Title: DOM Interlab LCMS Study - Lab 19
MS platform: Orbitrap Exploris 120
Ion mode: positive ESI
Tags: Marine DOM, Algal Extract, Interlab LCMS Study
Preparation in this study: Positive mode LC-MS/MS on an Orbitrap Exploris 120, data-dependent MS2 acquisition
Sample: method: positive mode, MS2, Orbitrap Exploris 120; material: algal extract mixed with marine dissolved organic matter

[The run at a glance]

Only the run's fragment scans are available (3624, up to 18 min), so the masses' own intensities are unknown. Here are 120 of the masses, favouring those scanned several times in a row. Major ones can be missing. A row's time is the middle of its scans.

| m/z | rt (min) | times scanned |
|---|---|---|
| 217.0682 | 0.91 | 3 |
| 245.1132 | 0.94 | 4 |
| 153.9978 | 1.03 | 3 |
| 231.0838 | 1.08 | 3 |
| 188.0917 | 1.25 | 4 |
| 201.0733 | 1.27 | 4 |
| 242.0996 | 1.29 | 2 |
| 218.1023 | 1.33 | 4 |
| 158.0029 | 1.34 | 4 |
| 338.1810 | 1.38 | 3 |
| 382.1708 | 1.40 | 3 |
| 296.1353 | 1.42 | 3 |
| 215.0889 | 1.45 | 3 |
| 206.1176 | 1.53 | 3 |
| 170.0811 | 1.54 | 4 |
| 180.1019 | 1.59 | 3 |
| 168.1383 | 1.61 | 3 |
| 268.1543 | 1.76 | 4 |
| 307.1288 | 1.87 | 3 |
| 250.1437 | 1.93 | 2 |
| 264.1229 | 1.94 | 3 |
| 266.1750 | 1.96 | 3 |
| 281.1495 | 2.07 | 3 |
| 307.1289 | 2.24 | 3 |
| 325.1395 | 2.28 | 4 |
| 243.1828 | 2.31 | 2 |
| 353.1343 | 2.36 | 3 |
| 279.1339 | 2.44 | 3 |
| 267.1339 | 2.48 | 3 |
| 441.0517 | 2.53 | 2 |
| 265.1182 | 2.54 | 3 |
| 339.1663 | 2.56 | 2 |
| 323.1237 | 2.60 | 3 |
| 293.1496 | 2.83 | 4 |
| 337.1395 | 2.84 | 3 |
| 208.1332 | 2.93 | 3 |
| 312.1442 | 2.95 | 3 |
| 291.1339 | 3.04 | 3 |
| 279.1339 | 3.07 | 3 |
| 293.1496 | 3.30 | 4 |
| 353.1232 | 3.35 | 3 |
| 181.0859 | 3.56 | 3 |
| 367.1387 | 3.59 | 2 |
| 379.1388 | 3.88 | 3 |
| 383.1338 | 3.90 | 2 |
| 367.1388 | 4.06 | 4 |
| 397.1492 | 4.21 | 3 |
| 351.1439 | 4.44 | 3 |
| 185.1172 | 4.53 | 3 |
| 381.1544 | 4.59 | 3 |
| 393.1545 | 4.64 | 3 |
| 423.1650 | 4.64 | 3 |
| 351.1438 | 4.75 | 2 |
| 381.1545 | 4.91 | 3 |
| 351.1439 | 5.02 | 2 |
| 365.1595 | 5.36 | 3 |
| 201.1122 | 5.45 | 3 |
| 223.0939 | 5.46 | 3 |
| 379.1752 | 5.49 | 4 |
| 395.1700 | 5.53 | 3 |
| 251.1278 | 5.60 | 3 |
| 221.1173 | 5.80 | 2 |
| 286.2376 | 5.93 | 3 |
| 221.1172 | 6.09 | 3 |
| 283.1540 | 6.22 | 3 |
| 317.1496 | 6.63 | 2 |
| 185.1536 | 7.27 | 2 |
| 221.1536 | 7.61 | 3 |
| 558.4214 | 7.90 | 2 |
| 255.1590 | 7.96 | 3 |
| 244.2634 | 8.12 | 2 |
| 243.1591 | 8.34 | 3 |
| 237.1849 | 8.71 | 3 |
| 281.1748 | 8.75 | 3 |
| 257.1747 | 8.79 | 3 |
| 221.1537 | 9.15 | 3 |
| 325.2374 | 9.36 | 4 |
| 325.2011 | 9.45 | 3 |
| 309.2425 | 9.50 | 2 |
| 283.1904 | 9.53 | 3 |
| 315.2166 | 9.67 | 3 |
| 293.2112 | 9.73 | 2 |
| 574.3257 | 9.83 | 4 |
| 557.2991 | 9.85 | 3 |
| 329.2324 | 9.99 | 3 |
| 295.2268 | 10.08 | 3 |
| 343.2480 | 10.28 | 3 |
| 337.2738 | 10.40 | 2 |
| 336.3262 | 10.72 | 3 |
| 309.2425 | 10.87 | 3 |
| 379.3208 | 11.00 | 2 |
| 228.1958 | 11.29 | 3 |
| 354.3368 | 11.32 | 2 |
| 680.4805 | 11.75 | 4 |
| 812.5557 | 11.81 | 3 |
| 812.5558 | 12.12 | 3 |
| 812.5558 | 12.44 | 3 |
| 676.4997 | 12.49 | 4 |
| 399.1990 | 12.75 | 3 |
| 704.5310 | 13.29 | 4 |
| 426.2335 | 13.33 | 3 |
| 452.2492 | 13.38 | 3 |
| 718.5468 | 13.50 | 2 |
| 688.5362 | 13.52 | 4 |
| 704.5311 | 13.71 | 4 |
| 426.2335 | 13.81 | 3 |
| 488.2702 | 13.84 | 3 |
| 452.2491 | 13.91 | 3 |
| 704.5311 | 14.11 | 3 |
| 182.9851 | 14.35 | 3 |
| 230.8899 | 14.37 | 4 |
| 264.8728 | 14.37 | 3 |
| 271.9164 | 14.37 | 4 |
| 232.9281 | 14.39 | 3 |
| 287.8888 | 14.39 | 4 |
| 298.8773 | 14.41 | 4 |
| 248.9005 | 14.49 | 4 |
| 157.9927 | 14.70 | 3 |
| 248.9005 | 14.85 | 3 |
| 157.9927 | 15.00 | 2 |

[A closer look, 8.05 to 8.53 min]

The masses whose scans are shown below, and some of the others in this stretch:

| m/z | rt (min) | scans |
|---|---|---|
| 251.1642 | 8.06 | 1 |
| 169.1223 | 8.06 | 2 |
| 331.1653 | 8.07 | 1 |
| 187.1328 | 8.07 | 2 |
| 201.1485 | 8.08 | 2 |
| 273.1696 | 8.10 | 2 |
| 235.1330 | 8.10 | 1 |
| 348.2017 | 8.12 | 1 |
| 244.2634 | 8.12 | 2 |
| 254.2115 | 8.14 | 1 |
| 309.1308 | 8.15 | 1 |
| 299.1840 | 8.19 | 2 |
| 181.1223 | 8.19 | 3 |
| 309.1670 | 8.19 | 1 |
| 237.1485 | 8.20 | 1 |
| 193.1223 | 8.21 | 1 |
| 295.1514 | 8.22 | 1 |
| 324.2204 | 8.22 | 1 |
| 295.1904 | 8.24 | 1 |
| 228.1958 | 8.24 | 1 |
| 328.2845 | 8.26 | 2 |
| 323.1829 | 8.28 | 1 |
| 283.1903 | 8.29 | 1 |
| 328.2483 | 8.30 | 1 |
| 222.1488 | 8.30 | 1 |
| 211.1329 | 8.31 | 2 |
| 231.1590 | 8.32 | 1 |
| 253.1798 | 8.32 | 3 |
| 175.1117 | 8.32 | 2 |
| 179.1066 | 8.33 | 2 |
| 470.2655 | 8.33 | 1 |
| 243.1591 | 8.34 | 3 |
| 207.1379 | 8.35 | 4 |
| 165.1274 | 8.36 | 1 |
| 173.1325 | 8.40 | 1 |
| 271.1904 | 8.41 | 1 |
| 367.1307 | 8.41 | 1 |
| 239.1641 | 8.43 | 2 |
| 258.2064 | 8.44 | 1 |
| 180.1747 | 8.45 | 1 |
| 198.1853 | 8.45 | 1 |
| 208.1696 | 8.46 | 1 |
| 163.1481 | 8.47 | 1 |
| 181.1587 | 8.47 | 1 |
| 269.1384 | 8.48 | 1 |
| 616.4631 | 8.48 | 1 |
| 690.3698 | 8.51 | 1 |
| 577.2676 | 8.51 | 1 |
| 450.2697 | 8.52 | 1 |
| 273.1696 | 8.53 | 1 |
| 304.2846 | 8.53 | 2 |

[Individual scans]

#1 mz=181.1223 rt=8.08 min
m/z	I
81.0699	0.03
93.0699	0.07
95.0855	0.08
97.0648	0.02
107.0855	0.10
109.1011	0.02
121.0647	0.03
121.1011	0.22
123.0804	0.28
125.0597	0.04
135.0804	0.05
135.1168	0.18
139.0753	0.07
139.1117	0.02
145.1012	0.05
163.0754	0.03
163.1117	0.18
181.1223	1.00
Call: Ion formula C11H17O2+; adduct and structure open. Confidence 1.00.
Peak formulas, by exact mass:
  181.1223 = C11H17O2+ precursor
  163.1117 = C11H15O+ loss of H2O
  145.1012 = C11H13+ loss of 2 H2O
  139.1117 = C9H15O+ loss of C2H2O
  139.0753 = C8H11O2+ loss of C3H6
  135.1168 = C10H15+ loss of CH2O2
  135.0804 = C9H11O+ loss of C2H6O
  125.0597 = C7H9O2+ loss of C4H8
  121.0647 = C8H9O+ loss of C3H8O
  109.1011 = C8H13+ loss of C3H4O2
  107.0855 = C8H11+ loss of C3H6O2
  97.0648 = C6H9O+ loss of C5H8O
  95.0855 = C7H11+ loss of C4H6O2
  93.0699 = C7H9+ loss of C4H8O2
  81.0699 = C6H9+

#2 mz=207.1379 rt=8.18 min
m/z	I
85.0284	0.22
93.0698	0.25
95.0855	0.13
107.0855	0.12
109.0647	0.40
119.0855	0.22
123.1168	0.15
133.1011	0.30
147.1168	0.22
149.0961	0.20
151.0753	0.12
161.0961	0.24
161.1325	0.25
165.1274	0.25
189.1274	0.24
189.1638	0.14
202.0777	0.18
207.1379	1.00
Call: Ion formula C13H19O2+; adduct and structure open. Confidence 1.00.
Peak formulas, by exact mass:
  207.1379 = C13H19O2+ precursor
  189.1274 = C13H17O+ loss of H2O
  165.1274 = C11H17O+ loss of C2H2O
  161.1325 = C12H17+ loss of CH2O2
  161.0961 = C11H13O+ loss of C2H6O
  151.0753 = C9H11O2+ loss of C4H8
  149.0961 = C10H13O+ loss of C3H6O
  147.1168 = C11H15+ loss of C2H4O2
  133.1011 = C10H13+ loss of C3H6O2
  119.0855 = C9H11+ loss of C4H8O2
  109.0647 = C7H9O+ loss of C6H10O
  107.0855 = C8H11+
  95.0855 = C7H11+
  93.0698 = C7H9+
  85.0284 = C4H5O2+

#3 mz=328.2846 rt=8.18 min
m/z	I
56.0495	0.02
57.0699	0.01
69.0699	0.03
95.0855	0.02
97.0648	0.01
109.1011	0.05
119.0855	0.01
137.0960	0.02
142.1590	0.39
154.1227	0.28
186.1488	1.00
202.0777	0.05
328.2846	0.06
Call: Tentative composition C19H38NO3+. Confidence 0.88.
Peak formulas, by exact mass:
  328.2846 = C19H38NO3+ precursor
  186.1488 = C10H20NO2+
  154.1227 = C9H16NO+
  142.1590 = C9H20N+
  109.1011 = C8H13+

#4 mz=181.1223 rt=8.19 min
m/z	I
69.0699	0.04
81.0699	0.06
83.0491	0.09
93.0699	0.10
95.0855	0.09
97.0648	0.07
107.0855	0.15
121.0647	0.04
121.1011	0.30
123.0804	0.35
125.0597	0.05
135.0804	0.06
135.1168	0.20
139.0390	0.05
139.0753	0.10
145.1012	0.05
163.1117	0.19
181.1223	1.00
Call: Ion formula C11H17O2+; adduct and structure open. Confidence 1.00.
Peak formulas, by exact mass:
  181.1223 = C11H17O2+ precursor
  163.1117 = C11H15O+ loss of H2O
  145.1012 = C11H13+ loss of 2 H2O
  139.0753 = C8H11O2+ loss of C3H6
  135.1168 = C10H15+ loss of CH2O2
  135.0804 = C9H11O+ loss of C2H6O
  125.0597 = C7H9O2+ loss of C4H8
  121.0647 = C8H9O+ loss of C3H8O
  107.0855 = C8H11+ loss of C3H6O2
  97.0648 = C6H9O+ loss of C5H8O
  95.0855 = C7H11+ loss of C4H6O2
  93.0699 = C7H9+ loss of C4H8O2
  83.0491 = C5H7O+ loss of C6H10O
  81.0699 = C6H9+
  69.0699 = C5H9+

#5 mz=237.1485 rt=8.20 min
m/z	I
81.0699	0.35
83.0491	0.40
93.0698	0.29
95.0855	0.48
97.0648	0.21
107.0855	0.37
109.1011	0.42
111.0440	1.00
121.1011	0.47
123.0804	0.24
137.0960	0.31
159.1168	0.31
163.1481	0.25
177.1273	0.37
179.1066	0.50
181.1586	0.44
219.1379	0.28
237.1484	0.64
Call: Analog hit: Dihydroartemisinin | CC1CCC2C(C)C(O)OC3OC4(C)CCC1C32OO4 | [M+H-2H2O]+ | delta -12.0000 | -C. That gives C14H21O3+. The formula is firmer than the structure.
Peak formulas, by exact mass:
  237.1484 = C14H21O3+ precursor
  219.1379 = C14H19O2+ loss of H2O
  179.1066 = C11H15O2+ loss of C3H6O
  177.1273 = C12H17O+ loss of C2H4O2
  163.1481 = C12H19+ loss of C2H2O3
  159.1168 = C12H15+ loss of C2H6O3
  109.1011 = C8H13+
  107.0855 = C8H11+
  97.0648 = C6H9O+
  95.0855 = C7H11+
  93.0698 = C7H9+
  83.0491 = C5H7O+
  81.0699 = C6H9+

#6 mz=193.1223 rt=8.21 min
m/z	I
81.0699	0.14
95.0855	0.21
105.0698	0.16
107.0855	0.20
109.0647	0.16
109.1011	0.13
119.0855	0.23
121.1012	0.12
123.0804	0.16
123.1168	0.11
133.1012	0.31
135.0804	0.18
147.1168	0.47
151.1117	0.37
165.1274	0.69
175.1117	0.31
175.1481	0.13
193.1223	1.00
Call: Ion formula C12H17O2+; adduct and structure open. Confidence 1.00.
Peak formulas, by exact mass:
  193.1223 = C12H17O2+ precursor
  175.1117 = C12H15O+ loss of H2O
  165.1274 = C11H17O+ loss of CO
  151.1117 = C10H15O+ loss of C2H2O
  147.1168 = C11H15+ loss of CH2O2
  135.0804 = C9H11O+ loss of C3H6O
  133.1012 = C10H13+ loss of C2H4O2
  119.0855 = C9H11+ loss of C3H6O2
  109.1011 = C8H13+ loss of C4H4O2
  109.0647 = C7H9O+ loss of C5H8O
  107.0855 = C8H11+ loss of C4H6O2
  105.0698 = C8H9+ loss of C4H8O2
  95.0855 = C7H11+ loss of C5H6O2
  81.0699 = C6H9+

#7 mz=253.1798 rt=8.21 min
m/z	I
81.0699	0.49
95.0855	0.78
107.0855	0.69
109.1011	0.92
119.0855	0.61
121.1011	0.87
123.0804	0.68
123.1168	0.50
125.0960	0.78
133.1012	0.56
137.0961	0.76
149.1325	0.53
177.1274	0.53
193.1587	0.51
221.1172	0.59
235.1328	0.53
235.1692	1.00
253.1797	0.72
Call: Ion formula C15H25O3+; adduct and structure open. Confidence 1.00.
Peak formulas, by exact mass:
  253.1797 = C15H25O3+ precursor
  235.1692 = C15H23O2+ loss of H2O
  193.1587 = C13H21O+ loss of C2H4O2
  177.1274 = C12H17O+ loss of C3H8O2
  149.1325 = C11H17+
  133.1012 = C10H13+
  125.0960 = C8H13O+
  119.0855 = C9H11+
  109.1011 = C8H13+
  107.0855 = C8H11+
  95.0855 = C7H11+
  81.0699 = C6H9+

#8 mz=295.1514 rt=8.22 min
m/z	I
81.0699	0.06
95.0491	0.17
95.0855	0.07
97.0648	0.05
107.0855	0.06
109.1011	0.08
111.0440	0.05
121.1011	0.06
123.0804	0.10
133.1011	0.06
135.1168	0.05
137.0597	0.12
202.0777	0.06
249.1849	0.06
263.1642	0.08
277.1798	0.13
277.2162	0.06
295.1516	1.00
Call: C14H24NaO5+; most likely C14H24O5 as [M+Na]+. No structure assigned. This ion alone may not settle the call. Confidence 0.91.
Peak formulas, by exact mass:
  295.1516 = C14H24NaO5+ precursor
  137.0597 = C8H9O2+
  135.1168 = C10H15+
  133.1011 = C10H13+
  111.0440 = C6H7O2+
  109.1011 = C8H13+
  107.0855 = C8H11+
  97.0648 = C6H9O+
  95.0855 = C7H11+
  95.0491 = C6H7O+
  81.0699 = C6H9+

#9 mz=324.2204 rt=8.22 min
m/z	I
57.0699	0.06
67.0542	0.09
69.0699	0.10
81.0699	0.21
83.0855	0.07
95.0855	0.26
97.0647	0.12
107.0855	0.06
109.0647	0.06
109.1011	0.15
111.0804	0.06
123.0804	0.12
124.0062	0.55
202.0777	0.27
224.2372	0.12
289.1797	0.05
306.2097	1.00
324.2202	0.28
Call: C15H34NO4S+; most likely C15H33NO4S as [M+H]+. No structure assigned. Confidence 0.93.
Peak formulas, by exact mass:
  324.2202 = C15H34NO4S+ precursor
  306.2097 = C15H32NO3S+ loss of H2O
  224.2372 = C15H30N+
  124.0062 = C2H6NO3S+
  111.0804 = C7H11O+
  109.1011 = C8H13+
  109.0647 = C7H9O+
  107.0855 = C8H11+
  97.0647 = C6H9O+
  95.0855 = C7H11+
  83.0855 = C6H11+
  81.0699 = C6H9+
  69.0699 = C5H9+
  67.0542 = C5H7+
  57.0699 = C4H9+
Chance of each structure for C15H33NO4S [M+H]+:
  CCCCCCCCCCCCC(O)C(N)CS(=O)(=O)O (in silico), p=16%
  something else, p=84%

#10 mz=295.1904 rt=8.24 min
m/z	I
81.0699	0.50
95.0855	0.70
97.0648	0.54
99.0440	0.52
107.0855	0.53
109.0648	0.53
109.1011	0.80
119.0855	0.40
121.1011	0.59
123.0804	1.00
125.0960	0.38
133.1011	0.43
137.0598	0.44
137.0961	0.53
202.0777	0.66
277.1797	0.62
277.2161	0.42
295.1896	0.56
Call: C17H27O4+; most likely C17H26O4 as [M+H]+. No structure assigned. Confidence 0.71.
Peak formulas, by exact mass:
  295.1896 = C17H27O4+ precursor
  277.1797 = C17H25O3+ loss of H2O
  137.0598 = C8H9O2+
  133.1011 = C10H13+
  125.0960 = C8H13O+
  119.0855 = C9H11+
  109.1011 = C8H13+
  109.0648 = C7H9O+
  107.0855 = C8H11+
  99.0440 = C5H7O2+
  97.0648 = C6H9O+
  95.0855 = C7H11+
  81.0699 = C6H9+

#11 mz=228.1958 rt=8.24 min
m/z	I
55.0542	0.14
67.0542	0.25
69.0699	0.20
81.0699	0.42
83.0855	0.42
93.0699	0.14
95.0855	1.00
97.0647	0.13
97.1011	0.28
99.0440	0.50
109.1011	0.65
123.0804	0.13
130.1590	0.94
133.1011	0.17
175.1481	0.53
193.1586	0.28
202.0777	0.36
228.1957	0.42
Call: Ion formula C13H26NO2+; adduct and structure open. Confidence 1.00.
Peak formulas, by exact mass:
  228.1957 = C13H26NO2+ precursor
  193.1586 = C13H21O+ loss of H2O + NH3
  175.1481 = C13H19+ loss of 2 H2O + NH3
  133.1011 = C10H13+
  130.1590 = C8H20N+ loss of C5H6O2
  109.1011 = C8H13+
  99.0440 = C5H7O2+
  97.1011 = C7H13+
  97.0647 = C6H9O+
  95.0855 = C7H11+
  93.0699 = C7H9+
  83.0855 = C6H11+
  81.0699 = C6H9+
  69.0699 = C5H9+
  67.0542 = C5H7+
  55.0542 = C4H7+

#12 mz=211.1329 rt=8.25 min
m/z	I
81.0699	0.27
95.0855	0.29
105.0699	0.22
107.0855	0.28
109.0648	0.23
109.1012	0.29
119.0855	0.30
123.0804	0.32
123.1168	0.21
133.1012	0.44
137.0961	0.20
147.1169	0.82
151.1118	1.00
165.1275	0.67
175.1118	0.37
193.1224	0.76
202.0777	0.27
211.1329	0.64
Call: C12H19O3+; most likely C12H18O3 as [M+H]+. No structure assigned. Confidence 0.83.
Peak formulas, by exact mass:
  211.1329 = C12H19O3+ precursor
  193.1224 = C12H17O2+ loss of H2O
  175.1118 = C12H15O+ loss of 2 H2O
  165.1275 = C11H17O+ loss of CH2O2
  151.1118 = C10H15O+ loss of C2H4O2
  147.1169 = C11H15+ loss of CH2O2 + H2O
  133.1012 = C10H13+ loss of C2H6O3
  119.0855 = C9H11+ loss of C3H8O3
  109.1012 = C8H13+
  109.0648 = C7H9O+
  107.0855 = C8H11+
  105.0699 = C8H9+
  95.0855 = C7H11+
  81.0699 = C6H9+

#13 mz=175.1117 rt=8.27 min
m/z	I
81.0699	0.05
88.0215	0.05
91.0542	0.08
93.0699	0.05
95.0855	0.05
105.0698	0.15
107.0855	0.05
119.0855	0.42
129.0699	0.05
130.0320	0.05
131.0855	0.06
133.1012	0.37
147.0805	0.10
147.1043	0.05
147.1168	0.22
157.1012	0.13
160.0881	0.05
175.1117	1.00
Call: Ion formula C12H15O+; adduct and structure open. Confidence 1.00.
Peak formulas, by exact mass:
  175.1117 = C12H15O+ precursor
  160.0881 = C11H12O+•
  157.1012 = C12H13+ loss of H2O
  147.1168 = C11H15+ loss of CO
  147.0805 = C10H11O+ loss of C2H4
  133.1012 = C10H13+ loss of C2H2O
  131.0855 = C10H11+ loss of C2H4O
  129.0699 = C10H9+ loss of C2H6O
  119.0855 = C9H11+ loss of C3H4O
  107.0855 = C8H11+ loss of C4H4O
  105.0698 = C8H9+ loss of C4H6O
  95.0855 = C7H11+ loss of C5H4O
  93.0699 = C7H9+ loss of C5H6O
  91.0542 = C7H7+ loss of C5H8O
  81.0699 = C6H9+ loss of C6H6O

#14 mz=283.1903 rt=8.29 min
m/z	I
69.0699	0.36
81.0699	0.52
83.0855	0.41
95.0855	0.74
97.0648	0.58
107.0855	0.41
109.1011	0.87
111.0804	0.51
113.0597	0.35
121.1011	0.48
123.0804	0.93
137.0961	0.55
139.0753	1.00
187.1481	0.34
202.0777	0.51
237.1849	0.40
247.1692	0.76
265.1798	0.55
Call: Ion formula C16H27O4+; adduct and structure open. Confidence 1.00.
Peak formulas, by exact mass:
  265.1798 = C16H25O3+ loss of H2O
  247.1692 = C16H23O2+ loss of 2 H2O
  237.1849 = C15H25O2+ loss of CH2O2
  187.1481 = C14H19+
  139.0753 = C8H11O2+
  113.0597 = C6H9O2+
  111.0804 = C7H11O+
  109.1011 = C8H13+
  107.0855 = C8H11+
  97.0648 = C6H9O+
  95.0855 = C7H11+
  83.0855 = C6H11+
  81.0699 = C6H9+
  69.0699 = C5H9+

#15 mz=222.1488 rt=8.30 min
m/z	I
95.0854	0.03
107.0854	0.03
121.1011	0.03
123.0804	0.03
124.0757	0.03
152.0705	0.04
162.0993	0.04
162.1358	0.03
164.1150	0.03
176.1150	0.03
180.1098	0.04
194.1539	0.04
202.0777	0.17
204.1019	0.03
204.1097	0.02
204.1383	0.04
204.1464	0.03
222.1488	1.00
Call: Ion formula C13H20NO2+; adduct and structure open. This ion alone may not settle the call.

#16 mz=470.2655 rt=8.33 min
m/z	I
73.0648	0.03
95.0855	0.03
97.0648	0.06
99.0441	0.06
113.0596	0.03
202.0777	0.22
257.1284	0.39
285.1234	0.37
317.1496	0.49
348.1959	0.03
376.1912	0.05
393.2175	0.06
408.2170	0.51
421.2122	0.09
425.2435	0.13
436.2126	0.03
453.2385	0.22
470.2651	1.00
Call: Ion formula C26H36N3O5+; adduct and structure open. A better scan would help confirm this. Confidence 0.90.
Peak formulas, by exact mass:
  470.2651 = C26H36N3O5+ precursor
  453.2385 = C26H33N2O5+ loss of NH3
  425.2435 = C25H33N2O4+ loss of CH3NO
  421.2122 = C25H29N2O4+
  408.2170 = C25H30NO4+ loss of CH6N2O
  393.2175 = C24H29N2O3+ loss of C2H7NO2
  376.1912 = C24H26NO3+
  348.1959 = C23H26NO2+
  317.1496 = C17H21N2O4+
  285.1234 = C16H17N2O3+
  257.1284 = C15H17N2O2+
  113.0596 = C6H9O2+
  99.0441 = C5H7O2+
  97.0648 = C6H9O+
  95.0855 = C7H11+
  73.0648 = C4H9O+

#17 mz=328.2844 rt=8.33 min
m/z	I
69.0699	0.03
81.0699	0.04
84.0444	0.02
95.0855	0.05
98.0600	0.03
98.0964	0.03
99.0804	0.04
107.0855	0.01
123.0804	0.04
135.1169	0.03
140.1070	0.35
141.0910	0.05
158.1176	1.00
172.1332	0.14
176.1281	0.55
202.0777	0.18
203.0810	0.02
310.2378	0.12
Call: C19H38NO3+; most likely C19H37NO3 as [M+H]+. No structure assigned. Confidence 0.83.
Peak formulas, by exact mass:
  176.1281 = C8H18NO3+
  172.1332 = C9H18NO2+
  158.1176 = C8H16NO2+
  141.0910 = C8H13O2+
  140.1070 = C8H14NO+
  99.0804 = C6H11O+
  95.0855 = C7H11+
  81.0699 = C6H9+

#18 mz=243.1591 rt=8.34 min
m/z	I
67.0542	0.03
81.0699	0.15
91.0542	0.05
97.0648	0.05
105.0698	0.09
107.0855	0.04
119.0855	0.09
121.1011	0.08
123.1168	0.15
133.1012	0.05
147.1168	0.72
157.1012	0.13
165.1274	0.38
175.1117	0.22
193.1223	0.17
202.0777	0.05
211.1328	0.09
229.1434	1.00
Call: Tentatively the lipid FA 12:2;O2 methyl ester (C13H22O4, [M+H]+). Confidence 0.55.
Peak formulas, by exact mass:
  229.1434 = C12H21O4+ loss of CH2
  211.1328 = C12H19O3+ loss of CH4O
  193.1223 = C12H17O2+
  175.1117 = C12H15O+
  165.1274 = C11H17O+ loss of C2H6O3
  157.1012 = C12H13+
  147.1168 = C11H15+
  133.1012 = C10H13+
  119.0855 = C9H11+
  105.0698 = C8H9+
  97.0648 = C6H9O+
  91.0542 = C7H7+
  81.0699 = C6H9+

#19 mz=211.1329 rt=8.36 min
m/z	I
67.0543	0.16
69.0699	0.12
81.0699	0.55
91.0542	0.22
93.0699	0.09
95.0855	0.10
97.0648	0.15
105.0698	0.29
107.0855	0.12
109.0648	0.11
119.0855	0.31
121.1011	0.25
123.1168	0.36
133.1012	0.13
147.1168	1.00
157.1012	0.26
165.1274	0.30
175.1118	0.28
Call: Tentatively the lipid FA 12:2;O2 (C12H20O4, [M+H-H2O]+). Confidence 0.50.
Peak formulas, by exact mass:
  175.1118 = C12H15O+ loss of 2 H2O
  165.1274 = C11H17O+ loss of CH2O2
  157.1012 = C12H13+ loss of 3 H2O
  147.1168 = C11H15+ loss of CH2O2 + H2O
  133.1012 = C10H13+ loss of C2H6O3
  119.0855 = C9H11+ loss of C3H8O3
  109.0648 = C7H9O+
  107.0855 = C8H11+
  105.0698 = C8H9+
  97.0648 = C6H9O+
  95.0855 = C7H11+
  93.0699 = C7H9+
  91.0542 = C7H7+
  81.0699 = C6H9+
  69.0699 = C5H9+
  67.0543 = C5H7+

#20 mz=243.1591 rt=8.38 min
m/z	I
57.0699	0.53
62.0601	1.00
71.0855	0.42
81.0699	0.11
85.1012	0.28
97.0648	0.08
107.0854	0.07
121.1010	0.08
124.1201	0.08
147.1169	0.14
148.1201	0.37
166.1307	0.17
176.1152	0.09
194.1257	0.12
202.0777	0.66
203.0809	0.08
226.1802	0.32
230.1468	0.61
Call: Ion formula C13H23O4+; adduct and structure open. A better scan would help confirm this. Some main peaks are unassigned, so the spectrum may be mixed.

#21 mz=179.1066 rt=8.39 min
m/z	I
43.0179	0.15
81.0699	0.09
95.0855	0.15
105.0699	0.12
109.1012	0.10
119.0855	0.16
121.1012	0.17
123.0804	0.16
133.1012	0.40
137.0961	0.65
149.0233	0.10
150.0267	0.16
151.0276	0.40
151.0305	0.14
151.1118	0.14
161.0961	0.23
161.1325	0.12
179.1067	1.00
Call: C11H15O2+; most likely C11H14O2 as [M+H]+. No structure assigned. Confidence 0.79. Class: Organooxygen compounds.
Peak formulas, by exact mass:
  179.1067 = C11H15O2+ precursor
  161.0961 = C11H13O+ loss of H2O
  151.1118 = C10H15O+ loss of CO
  133.1012 = C10H13+ loss of CH2O2
  119.0855 = C9H11+ loss of C2H4O2
  109.1012 = C8H13+ loss of C3H2O2
  105.0699 = C8H9+ loss of C3H6O2
  95.0855 = C7H11+ loss of C4H4O2
  81.0699 = C6H9+ loss of C5H6O2
  43.0179 = C2H3O+
Chance of each structure for C11H14O2 [M+H]+:
  3-acetyl-2,4,4-trimethylcyclohexa-2,5-dien-1-one, CC(=O)C1=C(C)C(=O)C=CC1(C)C, p=16%
  2,6-dimethyl-6-(2-oxopropyl)cyclohexa-2,4-dien-1-one, CC(=O)CC1(C)C=CC=C(C)C1=O, p=10%
  5-acetyl-4,6,6-trimethylcyclohexa-2,4-dien-1-one, CC(=O)C1=C(C)C=CC(=O)C1(C)C, p=7%
  something else, p=67%

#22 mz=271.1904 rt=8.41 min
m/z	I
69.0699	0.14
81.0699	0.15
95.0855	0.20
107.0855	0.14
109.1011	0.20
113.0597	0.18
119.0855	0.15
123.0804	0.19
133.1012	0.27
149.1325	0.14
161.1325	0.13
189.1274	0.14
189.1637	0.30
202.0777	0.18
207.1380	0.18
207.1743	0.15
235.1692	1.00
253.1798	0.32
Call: C15H27O4+; most likely C15H26O4 as [M+H]+. No structure assigned. Confidence 0.81.
Peak formulas, by exact mass:
  253.1798 = C15H25O3+ loss of H2O
  235.1692 = C15H23O2+ loss of 2 H2O
  207.1743 = C14H23O+ loss of CH2O2 + H2O
  207.1380 = C13H19O2+
  189.1637 = C14H21+
  189.1274 = C13H17O+
  161.1325 = C12H17+
  149.1325 = C11H17+
  133.1012 = C10H13+
  119.0855 = C9H11+
  113.0597 = C6H9O2+
  109.1011 = C8H13+
  107.0855 = C8H11+
  95.0855 = C7H11+
  81.0699 = C6H9+
  69.0699 = C5H9+

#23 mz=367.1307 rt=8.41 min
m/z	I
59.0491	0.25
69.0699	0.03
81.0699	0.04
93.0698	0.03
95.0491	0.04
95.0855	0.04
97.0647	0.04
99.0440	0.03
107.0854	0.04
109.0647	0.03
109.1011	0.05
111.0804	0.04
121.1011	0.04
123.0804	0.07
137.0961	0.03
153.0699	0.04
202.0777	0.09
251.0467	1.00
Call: C18H24O6P+; most likely C18H23O6P as [M+H]+. No structure assigned. Confidence 0.92. Class: Organic phosphoric acids and derivatives.
Peak formulas, by exact mass:
  251.0467 = C12H12O4P+
  109.1011 = C8H13+
  95.0855 = C7H11+
  95.0491 = C6H7O+
  59.0491 = C3H7O+

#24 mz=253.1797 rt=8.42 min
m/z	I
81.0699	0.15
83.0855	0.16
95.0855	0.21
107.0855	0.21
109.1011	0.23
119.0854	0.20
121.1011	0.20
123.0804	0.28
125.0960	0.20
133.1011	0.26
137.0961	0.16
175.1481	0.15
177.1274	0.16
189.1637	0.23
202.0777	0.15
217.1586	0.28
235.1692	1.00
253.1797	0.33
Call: Ion formula C15H25O3+; adduct and structure open. Confidence 1.00.
Peak formulas, by exact mass:
  253.1797 = C15H25O3+ precursor
  235.1692 = C15H23O2+ loss of H2O
  217.1586 = C15H21O+ loss of 2 H2O
  189.1637 = C14H21+ loss of CH2O2 + H2O
  177.1274 = C12H17O+ loss of C3H8O2
  175.1481 = C13H19+ loss of C2H6O3
  133.1011 = C10H13+
  125.0960 = C8H13O+
  119.0854 = C9H11+
  109.1011 = C8H13+
  107.0855 = C8H11+
  95.0855 = C7H11+
  83.0855 = C6H11+
  81.0699 = C6H9+

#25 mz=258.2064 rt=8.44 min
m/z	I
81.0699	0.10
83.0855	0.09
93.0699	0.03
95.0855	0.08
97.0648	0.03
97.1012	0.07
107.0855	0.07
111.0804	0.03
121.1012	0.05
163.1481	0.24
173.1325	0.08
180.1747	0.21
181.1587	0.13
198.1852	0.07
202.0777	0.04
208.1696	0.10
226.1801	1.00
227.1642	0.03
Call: C14H28NO3+; most likely C14H27NO3 as [M+H]+. No structure assigned. Confidence 0.99. Class: Fatty Acyls.
Peak formulas, by exact mass:
  226.1801 = C13H24NO2+ loss of CH4O
  208.1696 = C13H22NO+
  198.1852 = C12H24NO+ loss of C2H4O2
  181.1587 = C12H21O+ loss of C2H7NO2
  180.1747 = C12H22N+ loss of C2H6O3
  173.1325 = C13H17+
  163.1481 = C12H19+
  107.0855 = C8H11+
  97.1012 = C7H13+
  95.0855 = C7H11+
  83.0855 = C6H11+
  81.0699 = C6H9+
Chance of each structure for C14H27NO3 [M+H]+:
  COC(=O)CCCCCCCCCCCC(N)=O (in silico), p=9%
  14-amino-14-oxotetradecanoic acid, NC(=O)CCCCCCCCCCCCC(=O)O (in silico), p=3%
  something else, p=88%

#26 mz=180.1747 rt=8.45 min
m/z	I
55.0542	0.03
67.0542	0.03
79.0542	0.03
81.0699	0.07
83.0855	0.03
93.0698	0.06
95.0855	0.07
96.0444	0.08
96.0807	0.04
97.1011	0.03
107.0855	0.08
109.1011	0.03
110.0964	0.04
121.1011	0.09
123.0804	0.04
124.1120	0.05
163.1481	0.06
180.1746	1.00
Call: Ion formula C12H22N+; adduct and structure open. Confidence 1.00.
Peak formulas, by exact mass:
  180.1746 = C12H22N+ precursor
  163.1481 = C12H19+ loss of NH3
  124.1120 = C8H14N+ loss of C4H8
  110.0964 = C7H12N+ loss of C5H10
  109.1011 = C8H13+ loss of C4H9N
  107.0855 = C8H11+ loss of C4H11N
  97.1011 = C7H13+ loss of C5H9N
  96.0807 = C6H10N+ loss of C6H12
  95.0855 = C7H11+ loss of C5H11N
  93.0698 = C7H9+ loss of C5H13N
  83.0855 = C6H11+ loss of C6H11N
  81.0699 = C6H9+ loss of C6H13N
  79.0542 = C6H7+
  67.0542 = C5H7+
  55.0542 = C4H7+

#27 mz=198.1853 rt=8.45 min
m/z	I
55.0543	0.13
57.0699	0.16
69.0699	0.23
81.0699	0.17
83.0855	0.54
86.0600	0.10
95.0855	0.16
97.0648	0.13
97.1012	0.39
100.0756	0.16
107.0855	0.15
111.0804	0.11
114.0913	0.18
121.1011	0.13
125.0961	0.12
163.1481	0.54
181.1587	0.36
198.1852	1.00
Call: Ion formula C12H24NO+; adduct and structure open. Confidence 1.00.
Peak formulas, by exact mass:
  198.1852 = C12H24NO+ precursor
  181.1587 = C12H21O+ loss of NH3
  163.1481 = C12H19+ loss of H2O + NH3
  125.0961 = C8H13O+ loss of C4H11N
  114.0913 = C6H12NO+ loss of C6H12
  111.0804 = C7H11O+ loss of C5H13N
  107.0855 = C8H11+
  100.0756 = C5H10NO+ loss of C7H14
  97.1012 = C7H13+
  97.0648 = C6H9O+
  95.0855 = C7H11+
  86.0600 = C4H8NO+
  83.0855 = C6H11+
  81.0699 = C6H9+
  69.0699 = C5H9+
  57.0699 = C4H9+
  55.0543 = C4H7+

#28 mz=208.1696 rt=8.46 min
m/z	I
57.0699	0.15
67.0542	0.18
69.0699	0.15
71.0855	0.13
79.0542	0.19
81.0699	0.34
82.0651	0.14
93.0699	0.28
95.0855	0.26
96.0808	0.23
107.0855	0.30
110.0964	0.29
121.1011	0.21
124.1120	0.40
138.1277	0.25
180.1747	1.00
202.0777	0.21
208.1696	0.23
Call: Ion formula C13H22NO+; adduct and structure open. Confidence 0.97.
Peak formulas, by exact mass:
  208.1696 = C13H22NO+ precursor
  180.1747 = C12H22N+ loss of CO
  138.1277 = C9H16N+ loss of C4H6O
  124.1120 = C8H14N+ loss of C5H8O
  110.0964 = C7H12N+ loss of C6H10O
  107.0855 = C8H11+
  96.0808 = C6H10N+
  95.0855 = C7H11+
  93.0699 = C7H9+
  82.0651 = C5H8N+
  81.0699 = C6H9+
  79.0542 = C6H7+
  71.0855 = C5H11+
  69.0699 = C5H9+
  67.0542 = C5H7+
  57.0699 = C4H9+

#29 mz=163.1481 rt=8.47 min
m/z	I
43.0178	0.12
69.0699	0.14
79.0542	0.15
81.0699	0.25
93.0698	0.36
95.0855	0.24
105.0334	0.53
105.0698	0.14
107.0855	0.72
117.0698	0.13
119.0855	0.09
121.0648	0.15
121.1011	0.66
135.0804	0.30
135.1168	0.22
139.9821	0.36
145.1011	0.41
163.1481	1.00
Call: Ion formula C12H19+; adduct and structure open. May be an in-source fragment. Confidence 1.00.
Peak formulas, by exact mass:
  163.1481 = C12H19+ precursor
  135.1168 = C10H15+ loss of C2H4
  119.0855 = C9H11+ loss of C3H8
  107.0855 = C8H11+ loss of C4H8
  105.0698 = C8H9+ loss of C4H10
  95.0855 = C7H11+ loss of C5H8
  93.0698 = C7H9+ loss of C5H10
  81.0699 = C6H9+ loss of C6H10
  79.0542 = C6H7+ loss of C6H12
  69.0699 = C5H9+ loss of C7H10

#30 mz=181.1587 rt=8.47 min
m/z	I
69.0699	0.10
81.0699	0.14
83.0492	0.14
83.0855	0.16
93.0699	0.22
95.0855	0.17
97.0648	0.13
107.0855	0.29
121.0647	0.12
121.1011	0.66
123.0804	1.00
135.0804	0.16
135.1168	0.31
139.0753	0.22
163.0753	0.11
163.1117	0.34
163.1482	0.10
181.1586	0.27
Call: Ion formula C12H21O+; adduct and structure open. Confidence 1.00.
Peak formulas, by exact mass:
  181.1586 = C12H21O+ precursor
  163.1482 = C12H19+ loss of H2O
  135.1168 = C10H15+ loss of C2H6O
  107.0855 = C8H11+ loss of C4H10O
  97.0648 = C6H9O+ loss of C6H12
  95.0855 = C7H11+ loss of C5H10O
  93.0699 = C7H9+ loss of C5H12O
  83.0855 = C6H11+ loss of C6H10O
  83.0492 = C5H7O+ loss of C7H14
  81.0699 = C6H9+
  69.0699 = C5H9+

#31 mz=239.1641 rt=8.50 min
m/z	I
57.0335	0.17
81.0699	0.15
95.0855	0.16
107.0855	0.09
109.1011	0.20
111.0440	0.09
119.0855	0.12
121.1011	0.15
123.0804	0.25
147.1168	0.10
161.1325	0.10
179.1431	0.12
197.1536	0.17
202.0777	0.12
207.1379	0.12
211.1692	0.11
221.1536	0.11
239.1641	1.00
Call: Ion formula C14H23O3+; adduct and structure open. Confidence 1.00.
Peak formulas, by exact mass:
  239.1641 = C14H23O3+ precursor
  221.1536 = C14H21O2+ loss of H2O
  211.1692 = C13H23O2+ loss of CO
  207.1379 = C13H19O2+ loss of CH4O
  197.1536 = C12H21O2+ loss of C2H2O
  179.1431 = C12H19O+ loss of C2H4O2
  161.1325 = C12H17+ loss of C2H6O3
  147.1168 = C11H15+ loss of C3H8O3
  119.0855 = C9H11+
  111.0440 = C6H7O2+
  109.1011 = C8H13+
  107.0855 = C8H11+
  95.0855 = C7H11+
  81.0699 = C6H9+
  57.0335 = C3H5O+

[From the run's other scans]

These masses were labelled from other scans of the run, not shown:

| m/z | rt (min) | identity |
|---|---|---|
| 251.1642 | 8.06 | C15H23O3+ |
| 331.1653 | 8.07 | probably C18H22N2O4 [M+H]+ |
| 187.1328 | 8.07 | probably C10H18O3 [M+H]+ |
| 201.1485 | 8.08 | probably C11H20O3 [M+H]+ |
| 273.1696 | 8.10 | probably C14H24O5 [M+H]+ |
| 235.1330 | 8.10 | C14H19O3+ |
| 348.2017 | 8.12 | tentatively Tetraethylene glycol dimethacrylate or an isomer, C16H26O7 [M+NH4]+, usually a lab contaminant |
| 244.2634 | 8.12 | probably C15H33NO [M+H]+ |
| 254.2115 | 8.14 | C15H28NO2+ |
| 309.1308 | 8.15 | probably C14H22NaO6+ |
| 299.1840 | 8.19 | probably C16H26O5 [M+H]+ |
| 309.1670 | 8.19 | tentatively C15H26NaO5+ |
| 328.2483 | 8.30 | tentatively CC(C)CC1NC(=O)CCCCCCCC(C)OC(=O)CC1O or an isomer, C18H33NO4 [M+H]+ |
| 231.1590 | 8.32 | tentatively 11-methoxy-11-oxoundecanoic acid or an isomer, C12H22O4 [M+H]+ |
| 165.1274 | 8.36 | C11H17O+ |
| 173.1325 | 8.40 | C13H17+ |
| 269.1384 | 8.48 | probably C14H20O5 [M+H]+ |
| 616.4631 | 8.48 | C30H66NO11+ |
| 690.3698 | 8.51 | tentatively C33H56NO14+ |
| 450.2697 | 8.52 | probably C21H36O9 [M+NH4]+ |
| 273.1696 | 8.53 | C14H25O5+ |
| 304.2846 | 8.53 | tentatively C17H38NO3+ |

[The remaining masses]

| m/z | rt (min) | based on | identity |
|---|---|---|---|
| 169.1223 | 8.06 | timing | probably [M+H-H2O]+ of the molecule that gives 187.1328 (C10H18O3) |
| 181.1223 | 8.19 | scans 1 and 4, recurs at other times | C11H17O2+ (perhaps background, or a peak's tail) |
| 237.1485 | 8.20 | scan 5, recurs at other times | C14H21O3+ (perhaps background, or a peak's tail) |
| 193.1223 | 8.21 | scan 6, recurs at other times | C12H17O2+ (perhaps background, or a peak's tail) |
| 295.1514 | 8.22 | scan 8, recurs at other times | probably C14H24O5 [M+Na]+ (perhaps background, or a peak's tail) |
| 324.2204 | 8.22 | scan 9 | probably C15H33NO4S [M+H]+ |
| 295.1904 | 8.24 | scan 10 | probably C17H26O4 [M+H]+ |
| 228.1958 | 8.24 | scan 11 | C13H26NO2+ |
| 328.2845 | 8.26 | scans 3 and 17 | probably C19H37NO3 [M+H]+ |
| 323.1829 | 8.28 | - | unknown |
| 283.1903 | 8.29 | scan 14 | C16H27O4+ |
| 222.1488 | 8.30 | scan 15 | probably C13H20NO2+ |
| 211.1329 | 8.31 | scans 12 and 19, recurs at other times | tentatively FA 12:2;O2, C12H20O4 [M+H-H2O]+ (perhaps background, or a peak's tail) |
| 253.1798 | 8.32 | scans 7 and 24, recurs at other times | C15H25O3+ (perhaps background, or a peak's tail) |
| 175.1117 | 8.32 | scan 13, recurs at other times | C12H15O+ (perhaps background, or a peak's tail) |
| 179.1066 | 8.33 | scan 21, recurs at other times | probably C11H14O2 [M+H]+ (perhaps background, or a peak's tail) |
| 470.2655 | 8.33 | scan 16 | probably C26H36N3O5+ |
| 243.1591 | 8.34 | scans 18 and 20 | tentatively FA 12:2;O2 methyl ester, C13H22O4 [M+H]+ |
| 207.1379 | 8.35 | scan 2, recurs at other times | C13H19O2+ (perhaps background, or a peak's tail) |
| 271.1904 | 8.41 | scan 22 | probably C15H26O4 [M+H]+ |
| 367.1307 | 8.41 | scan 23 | probably C18H23O6P [M+H]+ |
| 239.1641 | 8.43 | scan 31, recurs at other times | C14H23O3+ (perhaps background, or a peak's tail) |
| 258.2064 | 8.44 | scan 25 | probably C14H27NO3 [M+H]+ |
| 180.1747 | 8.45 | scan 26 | C12H22N+ |
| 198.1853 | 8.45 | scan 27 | C12H24NO+ |
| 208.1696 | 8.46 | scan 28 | C13H22NO+ |
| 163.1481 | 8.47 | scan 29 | C12H19+ |
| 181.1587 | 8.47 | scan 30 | C12H21O+ |
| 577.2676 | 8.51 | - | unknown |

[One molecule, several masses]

- At 8.07 min, 2 masses probably come from one molecule, C10H18O3: 187.1328 [M+H]+ and 169.1223 [M+H-H2O]+.